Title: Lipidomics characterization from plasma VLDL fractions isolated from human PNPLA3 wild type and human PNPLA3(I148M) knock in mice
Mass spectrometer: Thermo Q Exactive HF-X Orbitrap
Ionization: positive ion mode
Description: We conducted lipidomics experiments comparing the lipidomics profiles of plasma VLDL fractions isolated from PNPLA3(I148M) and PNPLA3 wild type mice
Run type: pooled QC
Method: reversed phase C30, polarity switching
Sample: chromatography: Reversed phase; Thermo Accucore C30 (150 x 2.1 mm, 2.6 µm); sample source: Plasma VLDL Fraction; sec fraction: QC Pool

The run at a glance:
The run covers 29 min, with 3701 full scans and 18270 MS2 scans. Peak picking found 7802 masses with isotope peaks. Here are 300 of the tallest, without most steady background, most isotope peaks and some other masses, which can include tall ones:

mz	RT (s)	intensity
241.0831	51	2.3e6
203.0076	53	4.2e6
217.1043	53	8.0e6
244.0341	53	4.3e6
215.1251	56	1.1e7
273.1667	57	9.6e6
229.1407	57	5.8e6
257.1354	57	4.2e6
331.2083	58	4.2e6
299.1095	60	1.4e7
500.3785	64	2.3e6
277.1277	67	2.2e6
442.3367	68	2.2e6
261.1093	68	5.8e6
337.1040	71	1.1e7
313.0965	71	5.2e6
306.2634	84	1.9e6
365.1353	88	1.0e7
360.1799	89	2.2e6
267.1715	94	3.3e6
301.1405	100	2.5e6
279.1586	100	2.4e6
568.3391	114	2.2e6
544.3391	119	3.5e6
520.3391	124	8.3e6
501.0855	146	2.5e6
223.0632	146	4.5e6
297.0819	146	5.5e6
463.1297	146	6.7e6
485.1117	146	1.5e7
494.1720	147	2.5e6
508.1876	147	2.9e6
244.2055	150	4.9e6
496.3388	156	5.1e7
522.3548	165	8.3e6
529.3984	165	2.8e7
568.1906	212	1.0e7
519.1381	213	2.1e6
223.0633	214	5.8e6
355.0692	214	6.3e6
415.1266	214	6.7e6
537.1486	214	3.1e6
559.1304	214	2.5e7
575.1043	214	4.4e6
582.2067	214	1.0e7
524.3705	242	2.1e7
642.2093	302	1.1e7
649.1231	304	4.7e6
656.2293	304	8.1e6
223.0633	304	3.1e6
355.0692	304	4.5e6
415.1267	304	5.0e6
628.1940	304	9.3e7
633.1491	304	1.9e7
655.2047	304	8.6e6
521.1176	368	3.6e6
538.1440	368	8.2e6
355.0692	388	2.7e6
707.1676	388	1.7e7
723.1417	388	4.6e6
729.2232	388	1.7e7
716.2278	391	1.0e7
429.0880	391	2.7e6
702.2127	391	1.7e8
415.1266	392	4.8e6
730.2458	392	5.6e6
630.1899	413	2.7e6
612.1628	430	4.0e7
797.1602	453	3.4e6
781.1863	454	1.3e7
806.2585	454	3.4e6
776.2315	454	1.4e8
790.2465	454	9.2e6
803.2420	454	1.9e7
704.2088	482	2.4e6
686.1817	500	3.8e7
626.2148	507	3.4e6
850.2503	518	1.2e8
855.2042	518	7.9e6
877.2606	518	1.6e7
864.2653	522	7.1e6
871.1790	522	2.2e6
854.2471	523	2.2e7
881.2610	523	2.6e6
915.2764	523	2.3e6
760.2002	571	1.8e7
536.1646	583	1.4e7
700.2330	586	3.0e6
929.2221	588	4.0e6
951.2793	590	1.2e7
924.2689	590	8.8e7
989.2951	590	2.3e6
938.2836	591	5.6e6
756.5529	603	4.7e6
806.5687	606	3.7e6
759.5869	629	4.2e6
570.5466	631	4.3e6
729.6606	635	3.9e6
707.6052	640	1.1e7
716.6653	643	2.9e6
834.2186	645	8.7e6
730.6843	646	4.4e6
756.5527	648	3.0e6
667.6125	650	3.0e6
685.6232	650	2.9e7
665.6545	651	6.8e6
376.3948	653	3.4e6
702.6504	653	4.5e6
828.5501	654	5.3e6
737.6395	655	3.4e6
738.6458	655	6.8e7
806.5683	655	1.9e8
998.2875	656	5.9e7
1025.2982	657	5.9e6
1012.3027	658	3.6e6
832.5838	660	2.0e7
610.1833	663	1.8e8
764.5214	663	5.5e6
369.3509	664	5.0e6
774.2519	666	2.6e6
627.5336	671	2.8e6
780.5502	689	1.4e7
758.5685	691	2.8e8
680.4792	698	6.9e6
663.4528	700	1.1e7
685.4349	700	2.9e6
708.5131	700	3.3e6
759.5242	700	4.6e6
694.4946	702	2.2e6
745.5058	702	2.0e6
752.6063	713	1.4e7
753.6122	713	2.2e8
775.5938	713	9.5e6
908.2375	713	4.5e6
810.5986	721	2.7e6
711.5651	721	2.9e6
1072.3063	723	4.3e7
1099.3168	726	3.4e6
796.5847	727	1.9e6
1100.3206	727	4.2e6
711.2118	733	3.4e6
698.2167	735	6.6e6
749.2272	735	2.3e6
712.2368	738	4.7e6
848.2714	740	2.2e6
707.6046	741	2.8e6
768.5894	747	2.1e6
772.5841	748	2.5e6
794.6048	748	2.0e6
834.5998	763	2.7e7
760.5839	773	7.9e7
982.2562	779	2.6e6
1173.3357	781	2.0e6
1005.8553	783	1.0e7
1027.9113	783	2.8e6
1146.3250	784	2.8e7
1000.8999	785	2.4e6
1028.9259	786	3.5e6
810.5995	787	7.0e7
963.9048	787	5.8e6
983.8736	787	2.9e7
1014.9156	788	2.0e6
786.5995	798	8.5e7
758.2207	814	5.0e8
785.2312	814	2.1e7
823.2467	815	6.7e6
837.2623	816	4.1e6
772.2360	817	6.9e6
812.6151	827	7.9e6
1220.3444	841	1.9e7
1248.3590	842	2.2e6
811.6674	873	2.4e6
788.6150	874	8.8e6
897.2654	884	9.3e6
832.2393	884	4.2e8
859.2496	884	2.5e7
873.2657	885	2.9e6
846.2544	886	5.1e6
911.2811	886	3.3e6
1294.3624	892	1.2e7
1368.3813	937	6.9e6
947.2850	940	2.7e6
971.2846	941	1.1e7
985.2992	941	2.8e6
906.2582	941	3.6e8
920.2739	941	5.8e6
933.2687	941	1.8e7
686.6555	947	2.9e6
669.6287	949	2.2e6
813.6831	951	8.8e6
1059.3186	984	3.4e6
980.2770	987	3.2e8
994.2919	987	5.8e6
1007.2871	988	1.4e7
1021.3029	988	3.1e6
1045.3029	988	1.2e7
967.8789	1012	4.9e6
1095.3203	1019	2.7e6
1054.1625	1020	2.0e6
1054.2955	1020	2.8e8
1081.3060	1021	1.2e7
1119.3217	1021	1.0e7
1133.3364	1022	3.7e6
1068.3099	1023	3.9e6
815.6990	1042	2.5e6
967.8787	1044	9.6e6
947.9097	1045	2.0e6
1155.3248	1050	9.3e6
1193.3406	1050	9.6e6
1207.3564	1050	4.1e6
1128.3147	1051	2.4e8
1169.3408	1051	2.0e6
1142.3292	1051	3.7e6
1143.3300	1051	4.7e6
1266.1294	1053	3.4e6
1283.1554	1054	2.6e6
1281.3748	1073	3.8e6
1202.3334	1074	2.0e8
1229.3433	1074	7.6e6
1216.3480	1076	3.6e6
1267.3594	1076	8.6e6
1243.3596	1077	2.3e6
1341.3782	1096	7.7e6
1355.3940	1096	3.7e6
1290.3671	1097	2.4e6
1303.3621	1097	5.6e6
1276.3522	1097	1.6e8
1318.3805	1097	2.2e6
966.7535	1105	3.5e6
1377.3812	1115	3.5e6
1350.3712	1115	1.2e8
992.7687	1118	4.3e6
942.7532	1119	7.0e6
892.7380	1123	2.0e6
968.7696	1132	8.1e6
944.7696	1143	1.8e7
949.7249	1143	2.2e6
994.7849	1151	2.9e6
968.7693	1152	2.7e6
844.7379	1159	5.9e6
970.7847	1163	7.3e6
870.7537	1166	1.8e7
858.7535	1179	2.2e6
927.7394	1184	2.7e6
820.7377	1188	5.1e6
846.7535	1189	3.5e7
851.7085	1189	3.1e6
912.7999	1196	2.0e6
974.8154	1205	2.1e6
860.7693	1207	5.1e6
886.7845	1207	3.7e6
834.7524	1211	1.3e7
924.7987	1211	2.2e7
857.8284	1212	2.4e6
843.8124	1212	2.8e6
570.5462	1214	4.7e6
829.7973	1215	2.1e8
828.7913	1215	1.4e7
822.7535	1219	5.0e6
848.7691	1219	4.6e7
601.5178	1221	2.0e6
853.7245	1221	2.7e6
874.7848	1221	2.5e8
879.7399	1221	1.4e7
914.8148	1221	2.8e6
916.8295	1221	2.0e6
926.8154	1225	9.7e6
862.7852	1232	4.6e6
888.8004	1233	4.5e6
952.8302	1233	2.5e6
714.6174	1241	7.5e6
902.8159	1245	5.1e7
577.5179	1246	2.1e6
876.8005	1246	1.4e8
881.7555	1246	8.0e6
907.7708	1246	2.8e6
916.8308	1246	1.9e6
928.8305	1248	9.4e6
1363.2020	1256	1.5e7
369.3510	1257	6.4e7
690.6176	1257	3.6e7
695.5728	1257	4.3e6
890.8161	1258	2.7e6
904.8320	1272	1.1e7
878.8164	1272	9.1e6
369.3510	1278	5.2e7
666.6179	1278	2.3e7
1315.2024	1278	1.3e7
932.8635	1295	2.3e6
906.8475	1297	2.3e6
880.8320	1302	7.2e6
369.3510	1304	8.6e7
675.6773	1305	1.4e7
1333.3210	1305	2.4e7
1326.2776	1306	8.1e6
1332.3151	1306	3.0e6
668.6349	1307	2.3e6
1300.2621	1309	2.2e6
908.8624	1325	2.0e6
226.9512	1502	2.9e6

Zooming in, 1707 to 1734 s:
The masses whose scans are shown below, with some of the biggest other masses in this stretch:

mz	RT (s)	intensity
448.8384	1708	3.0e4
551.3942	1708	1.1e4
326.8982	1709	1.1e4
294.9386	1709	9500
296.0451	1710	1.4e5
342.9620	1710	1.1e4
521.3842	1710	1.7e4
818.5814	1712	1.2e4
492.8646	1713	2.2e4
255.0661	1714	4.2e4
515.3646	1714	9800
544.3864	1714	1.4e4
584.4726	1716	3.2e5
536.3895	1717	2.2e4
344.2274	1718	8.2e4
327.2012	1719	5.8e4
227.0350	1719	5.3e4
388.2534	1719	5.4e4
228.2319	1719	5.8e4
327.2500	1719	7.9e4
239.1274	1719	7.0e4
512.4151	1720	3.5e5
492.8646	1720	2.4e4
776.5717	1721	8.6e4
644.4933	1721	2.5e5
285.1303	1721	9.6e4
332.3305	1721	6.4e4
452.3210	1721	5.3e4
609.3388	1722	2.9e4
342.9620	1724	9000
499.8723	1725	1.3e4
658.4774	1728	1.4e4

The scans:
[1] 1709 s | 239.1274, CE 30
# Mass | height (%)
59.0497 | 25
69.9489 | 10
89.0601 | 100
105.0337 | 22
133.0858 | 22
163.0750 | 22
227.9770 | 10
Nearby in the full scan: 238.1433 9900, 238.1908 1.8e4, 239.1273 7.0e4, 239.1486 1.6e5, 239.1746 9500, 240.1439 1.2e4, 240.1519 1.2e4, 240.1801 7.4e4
Ion formula probably C13H19O4+. The call may need more than this one scan. The spectrum may be mixed.
Annotated peaks: 59.0497 C3H7O+ | 89.0601 C4H9O2+ | 105.0337 C7H5O+ | 133.0858 C6H13O3+ | 163.0750 C10H11O2+ loss of C3H8O2

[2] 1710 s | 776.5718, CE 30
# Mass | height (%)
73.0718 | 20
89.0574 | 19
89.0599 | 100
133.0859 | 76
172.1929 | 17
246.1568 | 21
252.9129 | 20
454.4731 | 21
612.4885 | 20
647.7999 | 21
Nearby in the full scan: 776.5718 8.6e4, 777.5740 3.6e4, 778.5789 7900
Ion formula probably C38H82NO14+. The call may need more than this one scan.
Annotated peaks: 89.0599 C4H9O2+ | 133.0859 C6H13O3+
Chance of each structure for C38H78O14 [M+NH4]+: CCCCCCCCCCCCOCCOCCOCCOCCOCCOCCOCCOCCOCCOCCOCCOCCOCCO: 0.23 | something else: 0.77

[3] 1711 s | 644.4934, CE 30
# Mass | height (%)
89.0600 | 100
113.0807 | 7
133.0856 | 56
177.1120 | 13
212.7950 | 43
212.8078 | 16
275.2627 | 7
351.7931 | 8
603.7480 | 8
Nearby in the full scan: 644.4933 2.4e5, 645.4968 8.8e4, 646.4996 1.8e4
Tentatively CCCCCCCCCCCCOCCOCCOCCOCCOCCOCCOCCOCCOCCOCCO or a related isomer (C32H66O11, [M+NH4]+). A better scan would help confirm this.
Annotated peaks: 89.0600 C4H9O2+ | 133.0856 C6H13O3+ | 177.1120 C8H17O4+

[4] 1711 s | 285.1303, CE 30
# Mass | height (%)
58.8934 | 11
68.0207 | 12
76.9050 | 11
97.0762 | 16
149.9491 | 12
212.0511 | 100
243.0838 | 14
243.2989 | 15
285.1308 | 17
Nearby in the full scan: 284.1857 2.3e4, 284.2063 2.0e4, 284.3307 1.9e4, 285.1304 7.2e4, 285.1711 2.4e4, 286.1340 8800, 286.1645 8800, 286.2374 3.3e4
Mass differences fit C3H6 to 243.0838. No confident formula. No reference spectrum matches.

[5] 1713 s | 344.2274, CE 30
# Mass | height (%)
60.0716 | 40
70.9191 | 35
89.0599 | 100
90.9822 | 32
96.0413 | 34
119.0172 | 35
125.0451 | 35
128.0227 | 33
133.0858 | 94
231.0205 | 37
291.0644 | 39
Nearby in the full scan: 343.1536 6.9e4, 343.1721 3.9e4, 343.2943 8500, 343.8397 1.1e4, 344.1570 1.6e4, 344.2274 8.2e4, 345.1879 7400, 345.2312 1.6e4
Tentatively heptaethylene glycol, OCCOCCOCCOCCOCCOCCOCCO (C14H30O8, [M+NH4]+).

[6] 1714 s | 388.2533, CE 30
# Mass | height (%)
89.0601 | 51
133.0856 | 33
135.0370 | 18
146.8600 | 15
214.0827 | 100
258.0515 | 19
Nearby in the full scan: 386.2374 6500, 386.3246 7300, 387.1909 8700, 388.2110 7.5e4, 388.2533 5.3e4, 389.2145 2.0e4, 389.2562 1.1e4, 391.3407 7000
Ion formula probably C16H38NO9+. Some main peaks are unassigned, so the spectrum may be mixed. The spectrum may be mixed.

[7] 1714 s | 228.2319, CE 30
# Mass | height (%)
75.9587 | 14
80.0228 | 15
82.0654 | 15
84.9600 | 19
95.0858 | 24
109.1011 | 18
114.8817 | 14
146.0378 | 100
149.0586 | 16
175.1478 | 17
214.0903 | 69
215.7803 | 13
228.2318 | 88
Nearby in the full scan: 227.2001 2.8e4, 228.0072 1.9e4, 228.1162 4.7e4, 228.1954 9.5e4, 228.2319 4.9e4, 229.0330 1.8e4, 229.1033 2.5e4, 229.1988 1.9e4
Ion formula probably C14H30NO+. The call may need more than this one scan. Some main peaks are unassigned, so the spectrum may be mixed. The spectrum may be mixed.

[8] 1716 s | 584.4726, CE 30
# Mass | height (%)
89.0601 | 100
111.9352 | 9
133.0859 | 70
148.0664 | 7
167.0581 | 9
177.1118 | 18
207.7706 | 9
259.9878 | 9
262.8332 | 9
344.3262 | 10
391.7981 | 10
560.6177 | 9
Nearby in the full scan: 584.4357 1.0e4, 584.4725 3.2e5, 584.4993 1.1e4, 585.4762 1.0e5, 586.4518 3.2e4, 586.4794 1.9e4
Tentatively CCCCCCCCCCCCCCOCCOCCOCCOCCOCCOCCOCCOCCO or a related isomer (C30H62O9, [M+NH4]+). Likely class: Organooxygen compounds.
Annotated peaks: 89.0601 C4H9O2+ | 133.0859 C6H13O3+ | 177.1118 C8H17O4+
Chance of each structure for C30H62O9 [M+NH4]+: CCCCCCCCCCCCCCOCCOCCOCCOCCOCCOCCOCCOCCO: 0.34 | something else: 0.66

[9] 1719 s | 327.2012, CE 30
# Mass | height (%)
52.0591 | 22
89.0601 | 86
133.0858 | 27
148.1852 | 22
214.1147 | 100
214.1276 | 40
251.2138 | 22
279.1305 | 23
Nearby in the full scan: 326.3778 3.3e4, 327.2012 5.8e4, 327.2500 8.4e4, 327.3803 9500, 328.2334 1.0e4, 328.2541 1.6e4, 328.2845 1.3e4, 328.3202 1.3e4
Ion formula probably C14H31O8+. Some main peaks are unassigned, so the spectrum may be mixed. The spectrum may be mixed.

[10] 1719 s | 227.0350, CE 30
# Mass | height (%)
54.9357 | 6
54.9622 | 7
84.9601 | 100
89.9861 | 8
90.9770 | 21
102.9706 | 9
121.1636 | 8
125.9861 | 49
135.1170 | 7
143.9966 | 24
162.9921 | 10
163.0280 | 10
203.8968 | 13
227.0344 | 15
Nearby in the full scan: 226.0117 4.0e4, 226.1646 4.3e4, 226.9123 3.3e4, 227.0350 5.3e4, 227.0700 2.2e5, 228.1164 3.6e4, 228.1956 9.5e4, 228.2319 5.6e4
Reads as inorganic or metal-containing ion. The spectrum may be mixed.

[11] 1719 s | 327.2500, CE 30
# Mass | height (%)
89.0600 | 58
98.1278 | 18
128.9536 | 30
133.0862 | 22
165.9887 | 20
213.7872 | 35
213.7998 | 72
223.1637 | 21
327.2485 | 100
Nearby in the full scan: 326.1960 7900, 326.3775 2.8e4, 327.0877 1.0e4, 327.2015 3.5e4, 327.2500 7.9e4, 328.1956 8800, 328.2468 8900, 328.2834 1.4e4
Fragments with one fitting formula: 133.0862 C6H13O3+, 89.0600 C4H9O2+. No confident formula. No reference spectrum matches.

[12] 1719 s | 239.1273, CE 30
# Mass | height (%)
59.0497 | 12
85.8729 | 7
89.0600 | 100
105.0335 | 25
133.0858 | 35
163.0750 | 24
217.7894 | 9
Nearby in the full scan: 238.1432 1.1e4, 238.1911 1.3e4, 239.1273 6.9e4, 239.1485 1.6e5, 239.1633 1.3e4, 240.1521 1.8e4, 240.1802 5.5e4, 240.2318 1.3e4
C13H19O4+; most likely C13H18O4 as [M+H]+. No structure assigned. Likely class: Benzene and substituted derivatives. A better scan would help confirm this. The spectrum may be mixed.
Annotated peaks: 59.0497 C3H7O+ | 89.0600 C4H9O2+ | 105.0335 C7H5O+ | 133.0858 C6H13O3+ | 163.0750 C10H11O2+ loss of C3H8O2

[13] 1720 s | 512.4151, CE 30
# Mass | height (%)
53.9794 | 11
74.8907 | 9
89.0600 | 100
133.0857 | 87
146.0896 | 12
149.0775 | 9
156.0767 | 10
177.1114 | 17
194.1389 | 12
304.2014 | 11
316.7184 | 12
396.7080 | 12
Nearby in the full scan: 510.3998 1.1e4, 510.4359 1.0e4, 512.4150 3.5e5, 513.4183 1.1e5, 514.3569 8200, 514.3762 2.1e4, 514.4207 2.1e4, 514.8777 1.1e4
C26H58NO8+; most likely C26H54O8 as [M+NH4]+. No structure assigned. A better scan would help confirm this.
Annotated peaks: 89.0600 C4H9O2+ | 133.0857 C6H13O3+ | 177.1114 C8H17O4+ | 194.1389 C8H20NO4+
Chance of each structure for C26H54O8 [M+NH4]+: Dodecylheptaglycol, CCCCCCCCCCCCOCCOCCOCCOCCOCCOCCOCCO: 0.40 | something else: 0.60

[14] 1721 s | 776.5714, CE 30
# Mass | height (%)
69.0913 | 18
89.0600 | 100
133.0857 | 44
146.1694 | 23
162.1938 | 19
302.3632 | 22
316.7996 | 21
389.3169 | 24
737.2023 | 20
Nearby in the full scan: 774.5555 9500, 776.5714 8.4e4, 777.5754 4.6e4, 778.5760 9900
Fragments with one fitting formula: 133.0857 C6H13O3+, 89.0600 C4H9O2+. No confident formula. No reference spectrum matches.

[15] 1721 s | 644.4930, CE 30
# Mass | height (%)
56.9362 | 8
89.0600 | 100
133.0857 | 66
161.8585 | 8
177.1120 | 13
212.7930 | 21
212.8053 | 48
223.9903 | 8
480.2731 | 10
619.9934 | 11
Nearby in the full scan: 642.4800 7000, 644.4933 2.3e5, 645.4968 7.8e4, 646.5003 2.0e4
C32H70NO11+; most likely C32H66O11 as [M+NH4]+. No structure assigned. A better scan would help confirm this.
Annotated peaks: 89.0600 C4H9O2+ | 133.0857 C6H13O3+ | 177.1120 C8H17O4+
Chance of each structure for C32H66O11 [M+NH4]+: CCCCCCCCCCCCOCCOCCOCCOCCOCCOCCOCCOCCOCCOCCO: 0.29 | something else: 0.71

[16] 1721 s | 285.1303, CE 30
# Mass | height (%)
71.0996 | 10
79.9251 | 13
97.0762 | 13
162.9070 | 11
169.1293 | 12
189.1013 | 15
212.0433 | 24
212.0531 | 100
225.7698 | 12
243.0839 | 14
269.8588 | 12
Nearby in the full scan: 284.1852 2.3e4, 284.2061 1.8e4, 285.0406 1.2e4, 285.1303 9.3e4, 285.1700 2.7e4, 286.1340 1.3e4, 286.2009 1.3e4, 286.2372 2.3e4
Mass differences fit C3H6 to 243.0839. No confident formula. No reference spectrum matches.

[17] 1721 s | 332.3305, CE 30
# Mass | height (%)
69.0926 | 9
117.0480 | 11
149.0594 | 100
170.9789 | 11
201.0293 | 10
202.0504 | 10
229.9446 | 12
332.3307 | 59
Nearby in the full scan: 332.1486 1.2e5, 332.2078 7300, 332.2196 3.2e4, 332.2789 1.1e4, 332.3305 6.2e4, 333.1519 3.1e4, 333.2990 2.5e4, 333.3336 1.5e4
Ion formula probably C23H42N+. Some main peaks are unassigned, so the spectrum may be mixed. The spectrum may be mixed.

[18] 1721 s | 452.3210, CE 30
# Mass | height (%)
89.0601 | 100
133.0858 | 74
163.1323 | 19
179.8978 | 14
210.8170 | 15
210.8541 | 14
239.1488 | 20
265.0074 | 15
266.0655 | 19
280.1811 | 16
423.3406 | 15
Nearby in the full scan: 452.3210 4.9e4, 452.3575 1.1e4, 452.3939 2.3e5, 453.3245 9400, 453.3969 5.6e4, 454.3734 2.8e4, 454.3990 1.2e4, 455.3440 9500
Tentative formulas, best first: C22H46NO8+, score 0.76. If right, neutral C22H42O8, [M+NH4]+. Assuming C22H46NO8+: assigned ions: 239.1488 C10H23O6+, 163.1323 C8H19O3+, 133.0858 C6H13O3+, 89.0601 C4H9O2+. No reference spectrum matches. The spectrum may be mixed.

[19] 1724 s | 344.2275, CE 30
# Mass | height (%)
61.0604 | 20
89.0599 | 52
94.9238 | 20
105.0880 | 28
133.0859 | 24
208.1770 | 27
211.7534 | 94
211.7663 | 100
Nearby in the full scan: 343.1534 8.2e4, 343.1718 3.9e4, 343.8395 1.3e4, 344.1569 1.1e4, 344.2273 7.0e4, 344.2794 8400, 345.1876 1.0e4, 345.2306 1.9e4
Ion formula probably C14H34NO8+. Some main peaks are unassigned, so the spectrum may be mixed.

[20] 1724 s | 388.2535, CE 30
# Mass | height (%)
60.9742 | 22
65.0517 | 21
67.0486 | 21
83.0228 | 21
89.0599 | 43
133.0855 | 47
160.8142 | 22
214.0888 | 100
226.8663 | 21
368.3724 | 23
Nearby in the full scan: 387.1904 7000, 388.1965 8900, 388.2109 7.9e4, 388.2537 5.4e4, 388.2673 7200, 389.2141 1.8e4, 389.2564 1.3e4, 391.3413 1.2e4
Ion formula probably C16H38NO9+. Some main peaks are unassigned, so the spectrum may be mixed. The spectrum may be mixed.

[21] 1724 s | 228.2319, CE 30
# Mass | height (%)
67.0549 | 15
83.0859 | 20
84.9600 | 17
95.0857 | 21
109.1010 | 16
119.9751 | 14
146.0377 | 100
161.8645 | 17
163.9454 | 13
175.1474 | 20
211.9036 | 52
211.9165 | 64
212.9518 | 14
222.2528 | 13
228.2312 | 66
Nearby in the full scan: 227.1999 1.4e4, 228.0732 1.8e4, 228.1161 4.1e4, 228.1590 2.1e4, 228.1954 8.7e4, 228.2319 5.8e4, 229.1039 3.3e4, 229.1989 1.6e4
Ion formula probably C14H30NO+. The call may need more than this one scan. Some main peaks are unassigned, so the spectrum may be mixed. The spectrum may be mixed.

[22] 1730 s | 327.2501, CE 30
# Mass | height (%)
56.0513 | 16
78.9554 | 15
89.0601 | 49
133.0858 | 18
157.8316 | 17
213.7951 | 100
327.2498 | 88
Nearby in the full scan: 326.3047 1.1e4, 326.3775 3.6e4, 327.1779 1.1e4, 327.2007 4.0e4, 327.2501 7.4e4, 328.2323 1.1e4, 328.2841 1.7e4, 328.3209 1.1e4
Fragments with one fitting formula: 133.0858 C6H13O3+, 89.0601 C4H9O2+. No confident formula. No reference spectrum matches. The spectrum may be mixed.

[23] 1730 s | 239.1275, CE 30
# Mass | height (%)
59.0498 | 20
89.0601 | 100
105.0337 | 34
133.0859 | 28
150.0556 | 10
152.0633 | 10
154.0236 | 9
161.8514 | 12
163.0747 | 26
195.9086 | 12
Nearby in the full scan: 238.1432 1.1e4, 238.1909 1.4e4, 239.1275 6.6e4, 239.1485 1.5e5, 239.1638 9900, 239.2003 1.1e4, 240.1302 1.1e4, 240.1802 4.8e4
C13H19O4+; most likely C13H18O4 as [M+H]+. No structure assigned. Likely class: Benzene and substituted derivatives.
Annotated peaks: 59.0498 C3H7O+ | 89.0601 C4H9O2+ | 105.0337 C7H5O+ | 133.0859 C6H13O3+ | 163.0747 C10H11O2+ loss of C3H8O2

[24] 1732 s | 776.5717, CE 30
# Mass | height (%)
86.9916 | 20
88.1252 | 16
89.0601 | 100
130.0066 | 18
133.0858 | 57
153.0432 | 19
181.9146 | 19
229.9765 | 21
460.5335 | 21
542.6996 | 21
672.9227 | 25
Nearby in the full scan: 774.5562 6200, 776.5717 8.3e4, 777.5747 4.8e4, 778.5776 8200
Fragments with one fitting formula: 133.0858 C6H13O3+, 89.0601 C4H9O2+. No confident formula. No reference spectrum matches.

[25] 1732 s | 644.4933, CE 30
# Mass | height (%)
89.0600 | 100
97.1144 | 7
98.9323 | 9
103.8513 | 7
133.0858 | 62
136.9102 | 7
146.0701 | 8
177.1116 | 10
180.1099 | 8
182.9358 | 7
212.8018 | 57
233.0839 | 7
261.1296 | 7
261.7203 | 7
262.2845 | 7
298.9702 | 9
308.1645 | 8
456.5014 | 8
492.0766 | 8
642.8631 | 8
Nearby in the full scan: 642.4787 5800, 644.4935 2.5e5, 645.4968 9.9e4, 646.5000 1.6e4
C32H70NO11+; most likely C32H66O11 as [M+NH4]+. No structure assigned.
Annotated peaks: 89.0600 C4H9O2+ | 133.0858 C6H13O3+ | 177.1116 C8H17O4+
Chance of each structure for C32H66O11 [M+NH4]+: CCCCCCCCCCCCOCCOCCOCCOCCOCCOCCOCCOCCOCCOCCO: 0.46 | something else: 0.54

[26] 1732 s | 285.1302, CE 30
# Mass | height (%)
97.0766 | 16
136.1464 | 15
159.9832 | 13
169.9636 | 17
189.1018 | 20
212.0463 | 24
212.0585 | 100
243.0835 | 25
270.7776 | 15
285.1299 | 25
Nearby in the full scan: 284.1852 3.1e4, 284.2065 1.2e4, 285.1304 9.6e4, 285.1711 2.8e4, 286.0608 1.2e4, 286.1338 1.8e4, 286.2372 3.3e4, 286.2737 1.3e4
Mass differences fit C3H6 to 243.0835. No confident formula. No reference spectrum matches.

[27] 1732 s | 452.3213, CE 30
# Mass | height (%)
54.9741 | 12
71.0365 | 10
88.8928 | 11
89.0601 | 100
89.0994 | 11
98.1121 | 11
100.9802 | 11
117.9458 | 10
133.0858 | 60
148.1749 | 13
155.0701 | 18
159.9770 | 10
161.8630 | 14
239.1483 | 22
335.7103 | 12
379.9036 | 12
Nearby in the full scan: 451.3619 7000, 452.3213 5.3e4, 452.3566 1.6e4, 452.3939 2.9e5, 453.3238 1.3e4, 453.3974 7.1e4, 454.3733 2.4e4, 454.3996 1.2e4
Tentatively Bis[2-(2-butoxyethoxy)ethyl] hexandioate, CCCCOCCOCCOC(=O)CCCCC(=O)OCCOCCOCCCC or a related isomer (C22H42O8, [M+NH4]+). The call may need more than this one scan. The spectrum may be mixed.
Annotated peaks: 89.0601 C4H9O2+ | 133.0858 C6H13O3+ | 155.0701 C8H11O3+ | 239.1483 C10H23O6+
Chance of each structure for C22H42O8 [M+NH4]+: Bis[2-(2-butoxyethoxy)ethyl] hexandioate, CCCCOCCOCCOC(=O)CCCCC(=O)OCCOCCOCCCC: 0.39 | bis[2-[2-(2-methylpropoxy)ethoxy]ethyl] hexanedioate, CC(C)COCCOCCOC(=O)CCCCC(=O)OCCOCCOCC(C)C: 0.03 | bis[2-(2-butoxyethoxy)ethyl] 2-propylpropanedioate, CCCCOCCOCCOC(=O)C(CCC)C(=O)OCCOCCOCCCC: 0.03 | something else: 0.55

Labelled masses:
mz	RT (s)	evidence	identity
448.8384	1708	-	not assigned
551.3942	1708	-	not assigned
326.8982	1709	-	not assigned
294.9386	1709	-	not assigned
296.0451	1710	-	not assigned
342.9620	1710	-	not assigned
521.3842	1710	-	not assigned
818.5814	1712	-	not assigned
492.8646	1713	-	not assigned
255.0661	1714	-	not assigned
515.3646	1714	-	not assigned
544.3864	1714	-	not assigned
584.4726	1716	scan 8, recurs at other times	tentatively CCCCCCCCCCCCCCOCCOCCOCCOCCOCCOCCOCCOCCO or an isomer, C30H62O9 [M+NH4]+, usually a lab contaminant (perhaps background, or a peak's tail)
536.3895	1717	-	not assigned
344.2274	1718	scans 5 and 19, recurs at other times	tentatively heptaethylene glycol, C14H30O8 [M+NH4]+, usually a lab contaminant (perhaps background, or a peak's tail)
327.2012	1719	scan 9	tentatively C14H31O8+ (the spectrum may be mixed)
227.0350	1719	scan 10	probably an inorganic or metal-containing ion
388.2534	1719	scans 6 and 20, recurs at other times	tentatively C16H38NO9+ (the spectrum may be mixed) (perhaps background, or a peak's tail)
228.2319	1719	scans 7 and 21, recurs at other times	tentatively C14H30NO+ (the spectrum may be mixed) (perhaps background, or a peak's tail)
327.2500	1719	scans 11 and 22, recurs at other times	not assigned (perhaps background, or a peak's tail)
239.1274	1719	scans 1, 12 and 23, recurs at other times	probably C13H18O4 [M+H]+ (the spectrum may be mixed) (perhaps background, or a peak's tail)
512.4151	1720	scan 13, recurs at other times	probably C26H54O8 [M+NH4]+ (perhaps background, or a peak's tail)
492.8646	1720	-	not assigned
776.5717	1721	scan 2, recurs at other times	tentatively C38H82NO14+ (perhaps background, or a peak's tail)
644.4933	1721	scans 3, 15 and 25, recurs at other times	tentatively CCCCCCCCCCCCOCCOCCOCCOCCOCCOCCOCCOCCOCCOCCO or an isomer, C32H66O11 [M+NH4]+, usually a lab contaminant (perhaps background, or a peak's tail)
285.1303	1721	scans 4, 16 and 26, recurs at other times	not assigned (perhaps background, or a peak's tail)
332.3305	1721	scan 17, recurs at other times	tentatively C23H42N+ (the spectrum may be mixed) (perhaps background, or a peak's tail)
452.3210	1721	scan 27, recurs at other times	tentatively Bis[2-(2-butoxyethoxy)ethyl] hexandioate or an isomer, C22H42O8 [M+NH4]+ (the spectrum may be mixed), usually a lab contaminant (perhaps background, or a peak's tail)
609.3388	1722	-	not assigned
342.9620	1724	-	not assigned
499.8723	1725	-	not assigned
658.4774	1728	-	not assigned